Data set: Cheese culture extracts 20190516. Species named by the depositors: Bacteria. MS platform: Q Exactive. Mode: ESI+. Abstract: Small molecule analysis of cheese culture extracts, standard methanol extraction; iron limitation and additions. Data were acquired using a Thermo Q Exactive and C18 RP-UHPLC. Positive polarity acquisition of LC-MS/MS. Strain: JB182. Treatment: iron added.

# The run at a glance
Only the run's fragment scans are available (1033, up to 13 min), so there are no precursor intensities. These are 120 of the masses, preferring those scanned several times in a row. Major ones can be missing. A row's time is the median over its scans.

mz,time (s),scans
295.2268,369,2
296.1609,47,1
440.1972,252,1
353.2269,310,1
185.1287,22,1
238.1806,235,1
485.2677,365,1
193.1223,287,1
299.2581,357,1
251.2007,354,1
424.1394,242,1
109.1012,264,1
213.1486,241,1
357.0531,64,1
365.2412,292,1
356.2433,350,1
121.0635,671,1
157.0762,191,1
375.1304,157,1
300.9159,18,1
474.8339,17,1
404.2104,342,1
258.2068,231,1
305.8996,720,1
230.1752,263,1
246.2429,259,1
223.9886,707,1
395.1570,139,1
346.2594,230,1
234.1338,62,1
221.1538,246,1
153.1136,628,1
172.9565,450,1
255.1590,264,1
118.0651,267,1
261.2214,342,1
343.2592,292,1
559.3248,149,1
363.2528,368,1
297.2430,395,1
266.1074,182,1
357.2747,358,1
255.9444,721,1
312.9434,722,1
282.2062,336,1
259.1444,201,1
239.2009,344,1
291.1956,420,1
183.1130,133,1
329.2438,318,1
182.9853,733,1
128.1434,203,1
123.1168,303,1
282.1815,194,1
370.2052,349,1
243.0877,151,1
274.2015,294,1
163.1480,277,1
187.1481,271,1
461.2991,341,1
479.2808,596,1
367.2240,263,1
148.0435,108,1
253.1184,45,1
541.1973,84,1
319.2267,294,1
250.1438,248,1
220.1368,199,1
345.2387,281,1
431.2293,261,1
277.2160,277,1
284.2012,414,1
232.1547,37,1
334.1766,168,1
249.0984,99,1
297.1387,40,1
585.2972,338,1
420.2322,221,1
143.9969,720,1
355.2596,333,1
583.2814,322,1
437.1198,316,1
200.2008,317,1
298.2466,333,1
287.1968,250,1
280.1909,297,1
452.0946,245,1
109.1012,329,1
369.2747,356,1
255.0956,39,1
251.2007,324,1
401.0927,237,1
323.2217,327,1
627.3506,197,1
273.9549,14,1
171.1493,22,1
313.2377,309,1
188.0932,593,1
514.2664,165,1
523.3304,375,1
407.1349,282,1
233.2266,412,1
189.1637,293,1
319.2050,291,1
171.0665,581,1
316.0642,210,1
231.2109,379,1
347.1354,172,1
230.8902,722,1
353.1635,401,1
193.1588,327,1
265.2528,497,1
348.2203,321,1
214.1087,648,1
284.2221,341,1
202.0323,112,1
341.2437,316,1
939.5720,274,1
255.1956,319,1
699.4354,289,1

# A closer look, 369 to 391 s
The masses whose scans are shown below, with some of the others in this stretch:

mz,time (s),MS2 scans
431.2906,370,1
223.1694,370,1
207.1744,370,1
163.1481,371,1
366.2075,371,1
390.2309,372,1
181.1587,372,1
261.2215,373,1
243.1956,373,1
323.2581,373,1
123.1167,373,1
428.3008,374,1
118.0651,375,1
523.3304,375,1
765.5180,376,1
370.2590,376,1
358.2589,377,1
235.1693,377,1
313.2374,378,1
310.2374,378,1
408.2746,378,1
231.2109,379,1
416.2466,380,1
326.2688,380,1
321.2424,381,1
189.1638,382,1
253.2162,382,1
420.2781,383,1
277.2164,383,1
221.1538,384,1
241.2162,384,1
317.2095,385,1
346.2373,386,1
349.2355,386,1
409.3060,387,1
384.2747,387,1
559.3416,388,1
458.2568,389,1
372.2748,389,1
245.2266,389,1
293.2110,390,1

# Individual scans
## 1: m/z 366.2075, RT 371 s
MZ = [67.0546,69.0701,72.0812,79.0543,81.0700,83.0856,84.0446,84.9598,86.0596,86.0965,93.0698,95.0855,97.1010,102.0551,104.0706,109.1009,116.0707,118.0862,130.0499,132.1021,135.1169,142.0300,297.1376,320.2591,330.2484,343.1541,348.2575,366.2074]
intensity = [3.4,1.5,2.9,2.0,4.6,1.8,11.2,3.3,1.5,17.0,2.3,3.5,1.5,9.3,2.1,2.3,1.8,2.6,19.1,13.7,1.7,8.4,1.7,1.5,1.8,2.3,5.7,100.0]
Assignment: Composition C18H33NNaO3S+; not identified further. This ion alone may not settle the call. Confidence 0.92.
Assigned peaks:
- 67.0546 C5H7+
- 69.0701 C5H9+
- 72.0812 C4H10N+
- 79.0543 C6H7+
- 81.0700 C6H9+
- 83.0856 C6H11+
- 84.0446 C4H6NO+
- 86.0596 C4H8NO+
- 86.0965 C5H12N+
- 93.0698 C7H9+
- 95.0855 C7H11+
- 97.1010 C7H13+
- 102.0551 C4H8NO2+
- 104.0706 C4H10NO2+
- 109.1009 C8H13+
- 116.0707 C5H10NO2+
- 118.0862 C5H12NO2+
- 130.0499 C5H8NO3+
- 132.1021 C6H14NO2+
- 135.1169 C10H15+
- 142.0300 C4H9NNaOS+
- 366.2074 C18H33NNaO3S+ (precursor)

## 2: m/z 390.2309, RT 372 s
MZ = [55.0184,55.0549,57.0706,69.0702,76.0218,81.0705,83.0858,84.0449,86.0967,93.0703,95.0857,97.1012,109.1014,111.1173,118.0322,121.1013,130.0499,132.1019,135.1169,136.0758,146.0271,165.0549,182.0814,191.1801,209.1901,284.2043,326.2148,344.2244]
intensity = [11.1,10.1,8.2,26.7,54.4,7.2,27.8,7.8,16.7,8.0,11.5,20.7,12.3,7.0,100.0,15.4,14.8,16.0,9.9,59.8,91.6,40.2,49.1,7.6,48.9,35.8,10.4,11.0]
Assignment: C19H36NO5S+; most likely C19H35NO5S as [M+H]+. No structure assigned. Confidence 0.96. Likely class: Carboxylic acids and derivatives.
Assigned peaks:
- 55.0184 C3H3O+
- 55.0549 C4H7+
- 57.0706 C4H9+
- 69.0702 C5H9+
- 76.0218 C2H6NS+
- 81.0705 C6H9+
- 83.0858 C6H11+
- 84.0449 C4H6NO+
- 86.0967 C5H12N+
- 93.0703 C7H9+
- 95.0857 C7H11+
- 97.1012 C7H13+
- 109.1014 C8H13+
- 111.1173 C8H15+
- 118.0322 C4H8NOS+
- 121.1013 C9H13+
- 130.0499 C5H8NO3+
- 132.1019 C6H14NO2+
- 135.1169 C10H15+
- 136.0758 C8H10NO+
- 146.0271 C5H8NO2S+
- 165.0549 C9H9O3+
- 182.0814 C9H12NO3+
- 191.1801 C14H23+
- 209.1901 C14H25O+
- 284.2043 C16H30NOS+
- 326.2148 C18H32NO2S+
Candidates for C19H35NO5S [M+H]+, with the chance of each:
- CCCCCCCCCCCC(CC(=O)O)SCC(NC(C)=O)C(=O)O (in silico) 11%
- CCCCCCCCC(C)C(SCC(NC(C)=O)C(=O)O)C(C)C(=O)O (in silico) 3%
- CCCCCCCCCCCC(O)CC(=O)SCC(NC(C)=O)C(=O)O (in silico) 3%
- none of these 83%

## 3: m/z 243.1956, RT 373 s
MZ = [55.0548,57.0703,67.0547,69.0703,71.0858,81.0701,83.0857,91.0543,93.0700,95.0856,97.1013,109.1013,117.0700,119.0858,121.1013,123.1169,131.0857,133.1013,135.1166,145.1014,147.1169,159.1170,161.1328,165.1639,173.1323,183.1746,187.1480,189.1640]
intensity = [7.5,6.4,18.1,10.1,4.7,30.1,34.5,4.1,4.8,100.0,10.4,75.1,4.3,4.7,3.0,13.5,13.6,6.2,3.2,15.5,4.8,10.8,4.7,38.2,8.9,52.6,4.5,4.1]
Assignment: Composition C14H27O3+; not identified further. Confidence 1.00.
Assigned peaks:
- 55.0548 C4H7+
- 57.0703 C4H9+
- 67.0547 C5H7+
- 69.0703 C5H9+
- 71.0858 C5H11+
- 81.0701 C6H9+
- 83.0857 C6H11+
- 91.0543 C7H7+
- 93.0700 C7H9+
- 95.0856 C7H11+
- 97.1013 C7H13+
- 109.1013 C8H13+
- 117.0700 C9H9+
- 119.0858 C9H11+
- 123.1169 C9H15+
- 131.0857 C10H11+
- 133.1013 C10H13+
- 145.1014 C11H13+
- 147.1169 C11H15+
- 159.1170 C12H15+
- 161.1328 C12H17+
- 165.1639 C12H21+
- 173.1323 C13H17+
- 183.1746 C12H23O+
- 189.1640 C14H21+
Candidates for C14H26O3 [M+H]+, with the chance of each:
- [(Z)-12-hydroxydodec-9-enyl] acetate, CC(=O)OCCCCCCCCC=CCCO 15%
- none of these 85%

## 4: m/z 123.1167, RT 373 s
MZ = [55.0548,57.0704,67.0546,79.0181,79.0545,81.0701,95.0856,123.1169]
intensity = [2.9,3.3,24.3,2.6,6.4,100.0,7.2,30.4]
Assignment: Composition C9H15+; not identified further. Confidence 1.00.
Assigned peaks:
- 67.0546 C5H7+
- 79.0545 C6H7+
- 81.0701 C6H9+
- 95.0856 C7H11+
- 123.1169 C9H15+ (precursor)

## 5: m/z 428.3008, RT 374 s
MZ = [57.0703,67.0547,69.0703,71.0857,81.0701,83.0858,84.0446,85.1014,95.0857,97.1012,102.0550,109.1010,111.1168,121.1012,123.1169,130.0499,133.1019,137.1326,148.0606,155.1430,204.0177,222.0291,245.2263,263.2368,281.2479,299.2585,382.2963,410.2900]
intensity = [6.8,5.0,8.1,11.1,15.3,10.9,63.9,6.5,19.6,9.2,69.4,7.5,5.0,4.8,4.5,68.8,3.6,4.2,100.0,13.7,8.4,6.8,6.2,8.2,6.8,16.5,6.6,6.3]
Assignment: C23H42NO6+; most likely C23H41NO6 as [M+H]+. No structure assigned. Confidence 0.92. Likely class: Carboxylic acids and derivatives.
Assigned peaks:
- 57.0703 C4H9+
- 67.0547 C5H7+
- 69.0703 C5H9+
- 71.0857 C5H11+
- 81.0701 C6H9+
- 83.0858 C6H11+
- 84.0446 C4H6NO+
- 85.1014 C6H13+
- 95.0857 C7H11+
- 97.1012 C7H13+
- 102.0550 C4H8NO2+
- 109.1010 C8H13+
- 111.1168 C8H15+
- 121.1012 C9H13+
- 123.1169 C9H15+
- 130.0499 C5H8NO3+
- 137.1326 C10H17+
- 148.0606 C5H10NO4+
- 155.1430 C10H19O+
- 245.2263 C18H29+
- 263.2368 C18H31O+
- 281.2479 C18H33O2+
- 299.2585 C18H35O3+
- 382.2963 C22H40NO4+
- 410.2900 C23H40NO5+

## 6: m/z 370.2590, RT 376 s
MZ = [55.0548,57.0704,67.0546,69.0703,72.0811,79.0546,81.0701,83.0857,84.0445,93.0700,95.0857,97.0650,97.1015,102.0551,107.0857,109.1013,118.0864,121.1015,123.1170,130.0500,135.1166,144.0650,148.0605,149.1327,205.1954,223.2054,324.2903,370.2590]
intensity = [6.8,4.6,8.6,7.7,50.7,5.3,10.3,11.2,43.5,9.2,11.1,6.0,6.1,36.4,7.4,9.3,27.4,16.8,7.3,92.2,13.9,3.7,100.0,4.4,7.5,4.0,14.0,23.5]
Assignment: C20H36NO5+; most likely C20H35NO5 as [M+H]+. No structure assigned. Confidence 0.92. Likely class: Carboxylic acids and derivatives.
Assigned peaks:
- 55.0548 C4H7+
- 57.0704 C4H9+
- 67.0546 C5H7+
- 69.0703 C5H9+
- 72.0811 C4H10N+
- 79.0546 C6H7+
- 81.0701 C6H9+
- 83.0857 C6H11+
- 84.0445 C4H6NO+
- 93.0700 C7H9+
- 95.0857 C7H11+
- 97.0650 C6H9O+
- 97.1015 C7H13+
- 102.0551 C4H8NO2+
- 107.0857 C8H11+
- 109.1013 C8H13+
- 118.0864 C5H12NO2+
- 121.1015 C9H13+
- 123.1170 C9H15+
- 130.0500 C5H8NO3+
- 135.1166 C10H15+
- 148.0605 C5H10NO4+
- 149.1327 C11H17+
- 205.1954 C15H25+
- 223.2054 C15H27O+
- 370.2590 C20H36NO5+ (precursor)

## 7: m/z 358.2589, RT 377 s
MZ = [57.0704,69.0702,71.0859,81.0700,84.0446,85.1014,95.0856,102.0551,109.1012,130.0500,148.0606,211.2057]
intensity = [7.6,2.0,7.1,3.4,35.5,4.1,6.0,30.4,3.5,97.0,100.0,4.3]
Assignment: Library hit: C(CC(NC(=O)CCCCCCCCCCCCC)C(=O)O)C(=O)O; C19H35NO5; [M+H]+. The spectrum does not place double bonds or branches.
Assigned peaks:
- 81.0700 C6H9+
- 84.0446 C4H6NO+
- 85.1014 C6H13+
- 95.0856 C7H11+
- 102.0551 C4H8NO2+
- 109.1012 C8H13+
- 130.0500 C5H8NO3+
- 148.0606 C5H10NO4+
- 211.2057 C14H27O+

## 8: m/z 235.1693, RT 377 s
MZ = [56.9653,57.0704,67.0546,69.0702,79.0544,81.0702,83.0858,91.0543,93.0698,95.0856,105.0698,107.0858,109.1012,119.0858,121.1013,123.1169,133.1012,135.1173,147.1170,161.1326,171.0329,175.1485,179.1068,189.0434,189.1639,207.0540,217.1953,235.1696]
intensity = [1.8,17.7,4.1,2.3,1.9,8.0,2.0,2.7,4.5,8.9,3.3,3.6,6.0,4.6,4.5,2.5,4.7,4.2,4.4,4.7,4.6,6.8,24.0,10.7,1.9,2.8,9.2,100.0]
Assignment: C15H23O2+; most likely C15H22O2 as [M+H]+. No structure assigned. Confidence 0.96.
Assigned peaks:
- 57.0704 C4H9+
- 67.0546 C5H7+
- 69.0702 C5H9+
- 79.0544 C6H7+
- 81.0702 C6H9+
- 83.0858 C6H11+
- 91.0543 C7H7+
- 93.0698 C7H9+
- 95.0856 C7H11+
- 105.0698 C8H9+
- 107.0858 C8H11+
- 109.1012 C8H13+
- 119.0858 C9H11+
- 121.1013 C9H13+
- 123.1169 C9H15+
- 133.1012 C10H13+
- 135.1173 C10H15+
- 147.1170 C11H15+
- 161.1326 C12H17+
- 175.1485 C13H19+
- 179.1068 C11H15O2+
- 189.1639 C14H21+
- 235.1696 C15H23O2+ (precursor)
Candidates for C15H22O2 [M+H]+, with the chance of each:
- 3,5-Ditert-butyl-4-hydroxybenzaldehyde, CC(C)(C)c1cc(C=O)cc(C(C)(C)C)c1O 22%
- 3,5-Di-tert-butylsalicylaldehyde, CC(C)(C)c1cc(C=O)c(O)c(C(C)(C)C)c1 13%
- 3,5-Di-tert-butylbenzoic acid, CC(C)(C)c1cc(C(=O)O)cc(C(C)(C)C)c1 4%
- none of these 61%

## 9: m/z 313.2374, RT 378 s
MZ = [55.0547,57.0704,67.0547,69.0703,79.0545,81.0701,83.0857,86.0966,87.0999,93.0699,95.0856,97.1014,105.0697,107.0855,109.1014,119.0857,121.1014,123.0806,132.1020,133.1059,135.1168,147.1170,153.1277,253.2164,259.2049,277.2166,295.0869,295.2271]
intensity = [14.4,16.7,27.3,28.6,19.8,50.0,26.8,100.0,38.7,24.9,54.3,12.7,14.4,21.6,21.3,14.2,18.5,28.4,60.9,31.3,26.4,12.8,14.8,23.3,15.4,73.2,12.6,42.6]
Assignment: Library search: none. No confident formula. Precursor loses H2O to 295.2271, 2 H2O to 277.2166, 3 H2O to 259.2049, C2H4O2 to 253.2164. By mass alone: 153.1277 C10H17O+, 135.1168 C10H15+, 123.0806 C8H11O+, 121.1014 C9H13+, 109.1014 C8H13+, 107.0855 C8H11+, 105.0697 C8H9+, 97.1014 C7H13+, 95.0856 C7H11+, 93.0699 C7H9+, 86.0966 C5H12N+, 83.0857 C6H11+, 81.0701 C6H9+, 79.0545 C6H7+, 69.0703 C5H9+, 67.0547 C5H7+, 57.0704 C4H9+, 55.0547 C4H7+.

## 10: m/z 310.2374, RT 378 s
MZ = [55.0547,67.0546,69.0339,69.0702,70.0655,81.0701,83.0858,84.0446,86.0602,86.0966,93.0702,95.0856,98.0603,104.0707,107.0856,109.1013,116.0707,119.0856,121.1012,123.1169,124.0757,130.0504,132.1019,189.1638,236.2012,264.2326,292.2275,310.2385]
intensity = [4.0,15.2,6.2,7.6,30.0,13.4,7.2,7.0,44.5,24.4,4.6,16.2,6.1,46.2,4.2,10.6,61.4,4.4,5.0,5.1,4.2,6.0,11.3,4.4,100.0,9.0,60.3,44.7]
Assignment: Ion formula probably C18H32NO3+. Confidence 0.84.
Assigned peaks:
- 55.0547 C4H7+
- 67.0546 C5H7+
- 69.0339 C4H5O+
- 69.0702 C5H9+
- 70.0655 C4H8N+
- 81.0701 C6H9+
- 83.0858 C6H11+
- 84.0446 C4H6NO+
- 86.0602 C4H8NO+
- 86.0966 C5H12N+
- 93.0702 C7H9+
- 95.0856 C7H11+
- 98.0603 C5H8NO+
- 104.0707 C4H10NO2+
- 107.0856 C8H11+
- 109.1013 C8H13+
- 116.0707 C5H10NO2+
- 119.0856 C9H11+
- 121.1012 C9H13+
- 123.1169 C9H15+
- 124.0757 C7H10NO+
- 130.0504 C5H8NO3+
- 132.1019 C6H14NO2+
- 189.1638 C14H21+
- 236.2012 C15H26NO+
- 264.2326 C17H30NO+
- 292.2275 C18H30NO2+
- 310.2385 C18H32NO3+ (precursor)

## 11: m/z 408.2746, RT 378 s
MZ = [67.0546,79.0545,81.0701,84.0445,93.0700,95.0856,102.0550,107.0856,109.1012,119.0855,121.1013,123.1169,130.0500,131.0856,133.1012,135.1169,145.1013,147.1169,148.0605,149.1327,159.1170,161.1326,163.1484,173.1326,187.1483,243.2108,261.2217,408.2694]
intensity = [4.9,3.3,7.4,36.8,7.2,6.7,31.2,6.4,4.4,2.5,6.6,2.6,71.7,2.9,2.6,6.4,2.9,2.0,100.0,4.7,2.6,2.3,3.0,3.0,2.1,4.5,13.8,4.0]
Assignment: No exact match. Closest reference: FA 19:2 amide of glutamic acid ([M+H]+ 424.3057), shifted by -16.0313 (-CH4). Likely C23H37NO5, observed as [M+H]+.
Assigned peaks:
- 67.0546 C5H7+
- 79.0545 C6H7+
- 81.0701 C6H9+
- 84.0445 C4H6NO+
- 93.0700 C7H9+
- 95.0856 C7H11+
- 102.0550 C4H8NO2+
- 107.0856 C8H11+
- 109.1012 C8H13+
- 119.0855 C9H11+
- 121.1013 C9H13+
- 123.1169 C9H15+
- 130.0500 C5H8NO3+
- 131.0856 C10H11+
- 133.1012 C10H13+
- 135.1169 C10H15+
- 145.1013 C11H13+
- 147.1169 C11H15+
- 148.0605 C5H10NO4+
- 149.1327 C11H17+
- 159.1170 C12H15+
- 161.1326 C12H17+
- 163.1484 C12H19+
- 187.1483 C14H19+
- 243.2108 C18H27+
- 261.2217 C18H29O+

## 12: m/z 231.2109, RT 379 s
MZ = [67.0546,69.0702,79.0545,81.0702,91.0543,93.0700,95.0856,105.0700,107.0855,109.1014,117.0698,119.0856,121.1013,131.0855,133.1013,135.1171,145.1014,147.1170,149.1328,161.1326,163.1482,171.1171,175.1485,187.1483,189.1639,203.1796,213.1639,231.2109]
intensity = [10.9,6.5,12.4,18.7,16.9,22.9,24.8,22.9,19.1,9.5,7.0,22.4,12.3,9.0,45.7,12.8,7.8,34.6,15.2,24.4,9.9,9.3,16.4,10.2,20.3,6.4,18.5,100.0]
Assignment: Composition C17H27+; not identified further. Confidence 1.00.
Assigned peaks:
- 67.0546 C5H7+
- 69.0702 C5H9+
- 79.0545 C6H7+
- 81.0702 C6H9+
- 91.0543 C7H7+
- 93.0700 C7H9+
- 95.0856 C7H11+
- 105.0700 C8H9+
- 107.0855 C8H11+
- 109.1014 C8H13+
- 117.0698 C9H9+
- 119.0856 C9H11+
- 121.1013 C9H13+
- 131.0855 C10H11+
- 133.1013 C10H13+
- 135.1171 C10H15+
- 145.1014 C11H13+
- 147.1170 C11H15+
- 149.1328 C11H17+
- 161.1326 C12H17+
- 163.1482 C12H19+
- 175.1485 C13H19+
- 187.1483 C14H19+
- 189.1639 C14H21+
- 203.1796 C15H23+
- 231.2109 C17H27+ (precursor)

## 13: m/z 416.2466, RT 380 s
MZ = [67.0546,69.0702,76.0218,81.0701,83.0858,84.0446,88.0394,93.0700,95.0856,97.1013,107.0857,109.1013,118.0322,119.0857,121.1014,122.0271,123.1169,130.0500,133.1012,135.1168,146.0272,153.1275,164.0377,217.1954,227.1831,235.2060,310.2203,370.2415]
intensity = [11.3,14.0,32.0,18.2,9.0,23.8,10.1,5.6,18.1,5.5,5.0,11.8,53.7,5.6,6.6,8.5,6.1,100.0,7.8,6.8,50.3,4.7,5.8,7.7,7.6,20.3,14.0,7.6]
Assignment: C21H38NO5S+; most likely C21H37NO5S as [M+H]+. No structure assigned. Confidence 0.89. Likely class: Carboxylic acids and derivatives.
Assigned peaks:
- 67.0546 C5H7+
- 69.0702 C5H9+
- 76.0218 C2H6NS+
- 81.0701 C6H9+
- 83.0858 C6H11+
- 84.0446 C4H6NO+
- 88.0394 C3H6NO2+
- 93.0700 C7H9+
- 95.0856 C7H11+
- 97.1013 C7H13+
- 107.0857 C8H11+
- 109.1013 C8H13+
- 118.0322 C4H8NOS+
- 119.0857 C9H11+
- 121.1014 C9H13+
- 122.0271 C3H8NO2S+
- 123.1169 C9H15+
- 130.0500 C5H8NO3+
- 133.1012 C10H13+
- 135.1168 C10H15+
- 146.0272 C5H8NO2S+
- 153.1275 C10H17O+
- 164.0377 C5H10NO3S+
- 217.1954 C16H25+
- 227.1831 C14H27S+
- 235.2060 C16H27O+
- 310.2203 C18H32NOS+
- 370.2415 C20H36NO3S+

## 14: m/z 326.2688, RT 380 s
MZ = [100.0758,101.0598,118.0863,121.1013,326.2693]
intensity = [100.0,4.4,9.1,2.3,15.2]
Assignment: Composition C19H36NO3+; not identified further. Confidence 0.99.
Assigned peaks:
- 100.0758 C5H10NO+
- 101.0598 C5H9O2+
- 118.0863 C5H12NO2+
- 326.2693 C19H36NO3+ (precursor)

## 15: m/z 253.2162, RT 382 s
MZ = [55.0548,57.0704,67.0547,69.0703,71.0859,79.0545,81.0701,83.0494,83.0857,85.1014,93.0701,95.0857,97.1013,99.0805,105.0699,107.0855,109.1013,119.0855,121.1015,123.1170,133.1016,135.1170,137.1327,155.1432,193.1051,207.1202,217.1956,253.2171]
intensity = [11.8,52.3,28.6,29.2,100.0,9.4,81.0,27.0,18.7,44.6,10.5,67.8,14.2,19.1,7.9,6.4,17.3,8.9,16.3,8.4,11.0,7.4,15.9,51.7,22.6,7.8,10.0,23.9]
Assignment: Composition C16H29O2+; not identified further. Confidence 1.00.
Assigned peaks:
- 55.0548 C4H7+
- 57.0704 C4H9+
- 67.0547 C5H7+
- 69.0703 C5H9+
- 71.0859 C5H11+
- 79.0545 C6H7+
- 81.0701 C6H9+
- 83.0494 C5H7O+
- 83.0857 C6H11+
- 85.1014 C6H13+
- 93.0701 C7H9+
- 95.0857 C7H11+
- 97.1013 C7H13+
- 99.0805 C6H11O+
- 105.0699 C8H9+
- 107.0855 C8H11+
- 109.1013 C8H13+
- 119.0855 C9H11+
- 121.1015 C9H13+
- 123.1170 C9H15+
- 133.1016 C10H13+
- 135.1170 C10H15+
- 137.1327 C10H17+
- 155.1432 C10H19O+
- 217.1956 C16H25+
- 253.2171 C16H29O2+ (precursor)

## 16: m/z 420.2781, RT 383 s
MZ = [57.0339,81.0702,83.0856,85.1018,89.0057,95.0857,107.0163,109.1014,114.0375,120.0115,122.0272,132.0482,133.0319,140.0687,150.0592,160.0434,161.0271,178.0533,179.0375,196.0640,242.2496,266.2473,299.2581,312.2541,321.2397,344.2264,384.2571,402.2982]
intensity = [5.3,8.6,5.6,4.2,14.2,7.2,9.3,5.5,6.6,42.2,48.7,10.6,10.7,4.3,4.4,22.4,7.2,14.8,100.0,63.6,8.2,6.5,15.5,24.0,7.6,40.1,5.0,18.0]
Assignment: C21H42NO5S+; most likely C21H41NO5S as [M+H]+. No structure assigned. Confidence 0.93. Likely class: Carboxylic acids and derivatives.
Assigned peaks:
- 57.0339 C3H5O+
- 81.0702 C6H9+
- 83.0856 C6H11+
- 85.1018 C6H13+
- 89.0057 C3H5OS+
- 95.0857 C7H11+
- 107.0163 C3H7O2S+
- 109.1014 C8H13+
- 114.0375 C5H8NS+
- 120.0115 C3H6NO2S+
- 122.0272 C3H8NO2S+
- 132.0482 C5H10NOS+
- 133.0319 C5H9O2S+
- 150.0592 C5H12NO2S+
- 160.0434 C6H10NO2S+
- 161.0271 C6H9O3S+
- 178.0533 C6H12NO3S+
- 179.0375 C6H11O4S+
- 196.0640 C6H14NO4S+
- 266.2473 C17H32NO+
- 299.2581 C18H35O3+
- 312.2541 C18H34NO3+
- 344.2264 C18H34NO3S+
- 384.2571 C21H38NO3S+
Candidates for C21H41NO5S [M+H]+, with the chance of each:
- CCCCCCCCCCCCCCC(=O)NC(CSCC(O)CO)C(=O)O (in silico) 23%
- none of these 77%

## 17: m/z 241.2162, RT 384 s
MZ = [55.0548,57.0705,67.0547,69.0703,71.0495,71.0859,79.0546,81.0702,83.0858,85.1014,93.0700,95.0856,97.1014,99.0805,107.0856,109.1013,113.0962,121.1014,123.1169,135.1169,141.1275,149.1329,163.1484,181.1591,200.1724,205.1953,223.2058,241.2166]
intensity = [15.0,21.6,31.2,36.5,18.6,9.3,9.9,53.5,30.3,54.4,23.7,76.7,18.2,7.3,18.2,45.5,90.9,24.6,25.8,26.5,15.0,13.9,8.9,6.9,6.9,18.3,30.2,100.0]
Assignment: Composition C15H29O2+; not identified further. Confidence 1.00.
Assigned peaks:
- 55.0548 C4H7+
- 57.0705 C4H9+
- 67.0547 C5H7+
- 69.0703 C5H9+
- 71.0495 C4H7O+
- 71.0859 C5H11+
- 79.0546 C6H7+
- 81.0702 C6H9+
- 83.0858 C6H11+
- 85.1014 C6H13+
- 93.0700 C7H9+
- 95.0856 C7H11+
- 97.1014 C7H13+
- 99.0805 C6H11O+
- 107.0856 C8H11+
- 109.1013 C8H13+
- 113.0962 C7H13O+
- 121.1014 C9H13+
- 123.1169 C9H15+
- 141.1275 C9H17O+
- 163.1484 C12H19+
- 181.1591 C12H21O+
- 205.1953 C15H25+
- 223.2058 C15H27O+
- 241.2166 C15H29O2+ (precursor)

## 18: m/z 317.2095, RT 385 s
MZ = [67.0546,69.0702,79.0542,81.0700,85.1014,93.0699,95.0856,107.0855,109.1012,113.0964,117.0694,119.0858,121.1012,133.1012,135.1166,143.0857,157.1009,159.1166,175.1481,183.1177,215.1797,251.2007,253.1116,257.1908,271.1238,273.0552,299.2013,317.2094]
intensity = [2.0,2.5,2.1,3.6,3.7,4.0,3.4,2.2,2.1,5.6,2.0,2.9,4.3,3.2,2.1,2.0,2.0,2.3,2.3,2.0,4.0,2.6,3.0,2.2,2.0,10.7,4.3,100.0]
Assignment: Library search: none. No confident formula. By mass alone: 159.1166 C12H15+, 157.1009 C12H13+, 143.0857 C11H11+, 135.1166 C10H15+, 133.1012 C10H13+, 121.1012 C9H13+, 119.0858 C9H11+, 113.0964 C7H13O+, 109.1012 C8H13+, 107.0855 C8H11+, 95.0856 C7H11+, 93.0699 C7H9+, 85.1014 C6H13+, 81.0700 C6H9+, 79.0542 C6H7+, 69.0702 C5H9+, 67.0546 C5H7+.

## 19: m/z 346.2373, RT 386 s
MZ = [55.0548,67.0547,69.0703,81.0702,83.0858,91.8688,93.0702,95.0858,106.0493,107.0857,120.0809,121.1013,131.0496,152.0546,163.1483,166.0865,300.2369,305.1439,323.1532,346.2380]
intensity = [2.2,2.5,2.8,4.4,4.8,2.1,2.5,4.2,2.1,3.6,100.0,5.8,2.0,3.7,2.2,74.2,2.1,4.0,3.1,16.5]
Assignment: C21H32NO3+; most likely C21H31NO3 as [M+H]+. No structure assigned. Confidence 0.81. Likely class: Carboxylic acids and derivatives.
Assigned peaks:
- 81.0702 C6H9+
- 83.0858 C6H11+
- 95.0858 C7H11+
- 120.0809 C8H10N+
- 121.1013 C9H13+
- 166.0865 C9H12NO2+
- 346.2380 C21H32NO3+ (precursor)

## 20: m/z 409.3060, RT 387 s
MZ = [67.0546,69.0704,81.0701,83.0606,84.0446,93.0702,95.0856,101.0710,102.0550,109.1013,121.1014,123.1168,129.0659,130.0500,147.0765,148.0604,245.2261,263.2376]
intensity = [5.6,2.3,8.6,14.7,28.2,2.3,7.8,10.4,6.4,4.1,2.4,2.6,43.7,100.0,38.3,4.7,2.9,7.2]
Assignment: C23H41N2O4+; most likely C23H40N2O4 as [M+H]+. No structure assigned. Confidence 0.93. Likely class: Carboxylic acids and derivatives.
Assigned peaks:
- 67.0546 C5H7+
- 81.0701 C6H9+
- 83.0606 C4H7N2+
- 84.0446 C4H6NO+
- 95.0856 C7H11+
- 101.0710 C4H9N2O+
- 102.0550 C4H8NO2+
- 109.1013 C8H13+
- 129.0659 C5H9N2O2+
- 130.0500 C5H8NO3+
- 147.0765 C5H11N2O3+
- 148.0604 C5H10NO4+
- 263.2376 C18H31O+

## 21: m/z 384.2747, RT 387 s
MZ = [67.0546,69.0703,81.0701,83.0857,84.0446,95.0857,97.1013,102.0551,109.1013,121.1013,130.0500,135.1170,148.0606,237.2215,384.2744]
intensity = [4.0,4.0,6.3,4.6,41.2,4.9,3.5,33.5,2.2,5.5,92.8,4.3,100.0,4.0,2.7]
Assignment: Lipid FA 16:1 amide of glutamic acid (C21H37NO5, [M+H]+), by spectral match. Belongs to N-acyl amide.
Assigned peaks:
- 81.0701 C6H9+
- 83.0857 C6H11+
- 84.0446 C4H6NO+
- 95.0857 C7H11+
- 97.1013 C7H13+
- 102.0551 C4H8NO2+
- 109.1013 C8H13+
- 121.1013 C9H13+
- 130.0500 C5H8NO3+
- 135.1170 C10H15+
- 148.0606 C5H10NO4+
- 237.2215 C16H29O+
- 384.2744 C21H38NO5+ (precursor)

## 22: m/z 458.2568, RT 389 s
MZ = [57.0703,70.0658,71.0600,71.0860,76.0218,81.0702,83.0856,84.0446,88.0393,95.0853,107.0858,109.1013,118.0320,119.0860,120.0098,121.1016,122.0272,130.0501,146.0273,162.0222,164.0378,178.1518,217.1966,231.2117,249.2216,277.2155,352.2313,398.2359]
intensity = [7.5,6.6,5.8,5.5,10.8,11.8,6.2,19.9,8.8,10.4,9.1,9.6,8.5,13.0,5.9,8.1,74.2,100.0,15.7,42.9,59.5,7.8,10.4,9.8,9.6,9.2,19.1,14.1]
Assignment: Ion formula probably C23H40NO6S+. Confidence 0.61.
Assigned peaks:
- 57.0703 C4H9+
- 70.0658 C4H8N+
- 71.0860 C5H11+
- 76.0218 C2H6NS+
- 81.0702 C6H9+
- 83.0856 C6H11+
- 84.0446 C4H6NO+
- 88.0393 C3H6NO2+
- 95.0853 C7H11+
- 107.0858 C8H11+
- 109.1013 C8H13+
- 118.0320 C4H8NOS+
- 119.0860 C9H11+
- 121.1016 C9H13+
- 122.0272 C3H8NO2S+
- 130.0501 C5H8NO3+
- 146.0273 C5H8NO2S+
- 162.0222 C5H8NO3S+
- 164.0378 C5H10NO3S+
- 231.2117 C17H27+
- 249.2216 C17H29O+
- 352.2313 C20H34NO2S+
- 398.2359 C21H36NO4S+

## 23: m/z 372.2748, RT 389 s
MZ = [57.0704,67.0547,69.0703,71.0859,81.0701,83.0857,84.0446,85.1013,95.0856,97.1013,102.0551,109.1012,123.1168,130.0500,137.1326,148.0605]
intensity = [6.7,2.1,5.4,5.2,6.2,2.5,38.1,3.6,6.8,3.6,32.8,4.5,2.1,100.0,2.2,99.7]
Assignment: C20H38NO5+; most likely C20H37NO5 as [M+H]+. No structure assigned. Confidence 1.00. Likely class: Carboxylic acids and derivatives.
Assigned peaks:
- 57.0704 C4H9+
- 69.0703 C5H9+
- 71.0859 C5H11+
- 81.0701 C6H9+
- 84.0446 C4H6NO+
- 95.0856 C7H11+
- 102.0551 C4H8NO2+
- 109.1012 C8H13+
- 130.0500 C5H8NO3+
- 148.0605 C5H10NO4+
Candidates for C20H37NO5 [M+H]+, with the chance of each:
- 2-(pentadecanoylamino)pentanedioic acid, CCCCCCCCCCCCCCC(=O)NC(CCC(=O)O)C(=O)O (in silico) 10%
- none of these 90%

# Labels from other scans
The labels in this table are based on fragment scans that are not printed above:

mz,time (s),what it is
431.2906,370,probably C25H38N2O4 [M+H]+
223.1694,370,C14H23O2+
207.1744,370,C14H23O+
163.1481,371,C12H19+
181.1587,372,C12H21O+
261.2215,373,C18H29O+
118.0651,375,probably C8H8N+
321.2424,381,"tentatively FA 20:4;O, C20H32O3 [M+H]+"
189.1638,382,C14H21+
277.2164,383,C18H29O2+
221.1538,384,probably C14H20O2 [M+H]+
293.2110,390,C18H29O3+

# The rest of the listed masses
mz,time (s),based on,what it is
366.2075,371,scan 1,probably C18H33NNaO3S+
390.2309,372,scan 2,probably C19H35NO5S [M+H]+
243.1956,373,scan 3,C14H27O3+
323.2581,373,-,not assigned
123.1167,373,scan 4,C9H15+
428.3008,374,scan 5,probably C23H41NO6 [M+H]+
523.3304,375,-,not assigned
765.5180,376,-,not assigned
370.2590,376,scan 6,probably C20H35NO5 [M+H]+
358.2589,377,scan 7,"putatively CCCCCCCCCCCCCC(=O)NC(CCC(=O)O)C(=O)O or an isomer, C19H35NO5 [M+H]+"
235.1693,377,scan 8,probably C15H22O2 [M+H]+
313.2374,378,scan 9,not assigned
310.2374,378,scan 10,tentatively C18H32NO3+
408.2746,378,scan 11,probably C23H37NO5 [M+H]+
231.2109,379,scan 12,C17H27+
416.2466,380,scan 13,probably C21H37NO5S [M+H]+
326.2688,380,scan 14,C19H36NO3+
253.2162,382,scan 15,C16H29O2+
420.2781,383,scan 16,probably C21H41NO5S [M+H]+
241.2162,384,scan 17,C15H29O2+
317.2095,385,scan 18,not assigned
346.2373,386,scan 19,probably C21H31NO3 [M+H]+
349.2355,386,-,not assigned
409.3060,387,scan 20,probably C23H40N2O4 [M+H]+
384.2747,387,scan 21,"putatively FA 16:1 amide of glutamic acid, C21H37NO5 [M+H]+"
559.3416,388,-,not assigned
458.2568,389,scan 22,tentatively C23H40NO6S+
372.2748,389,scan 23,probably C20H37NO5 [M+H]+
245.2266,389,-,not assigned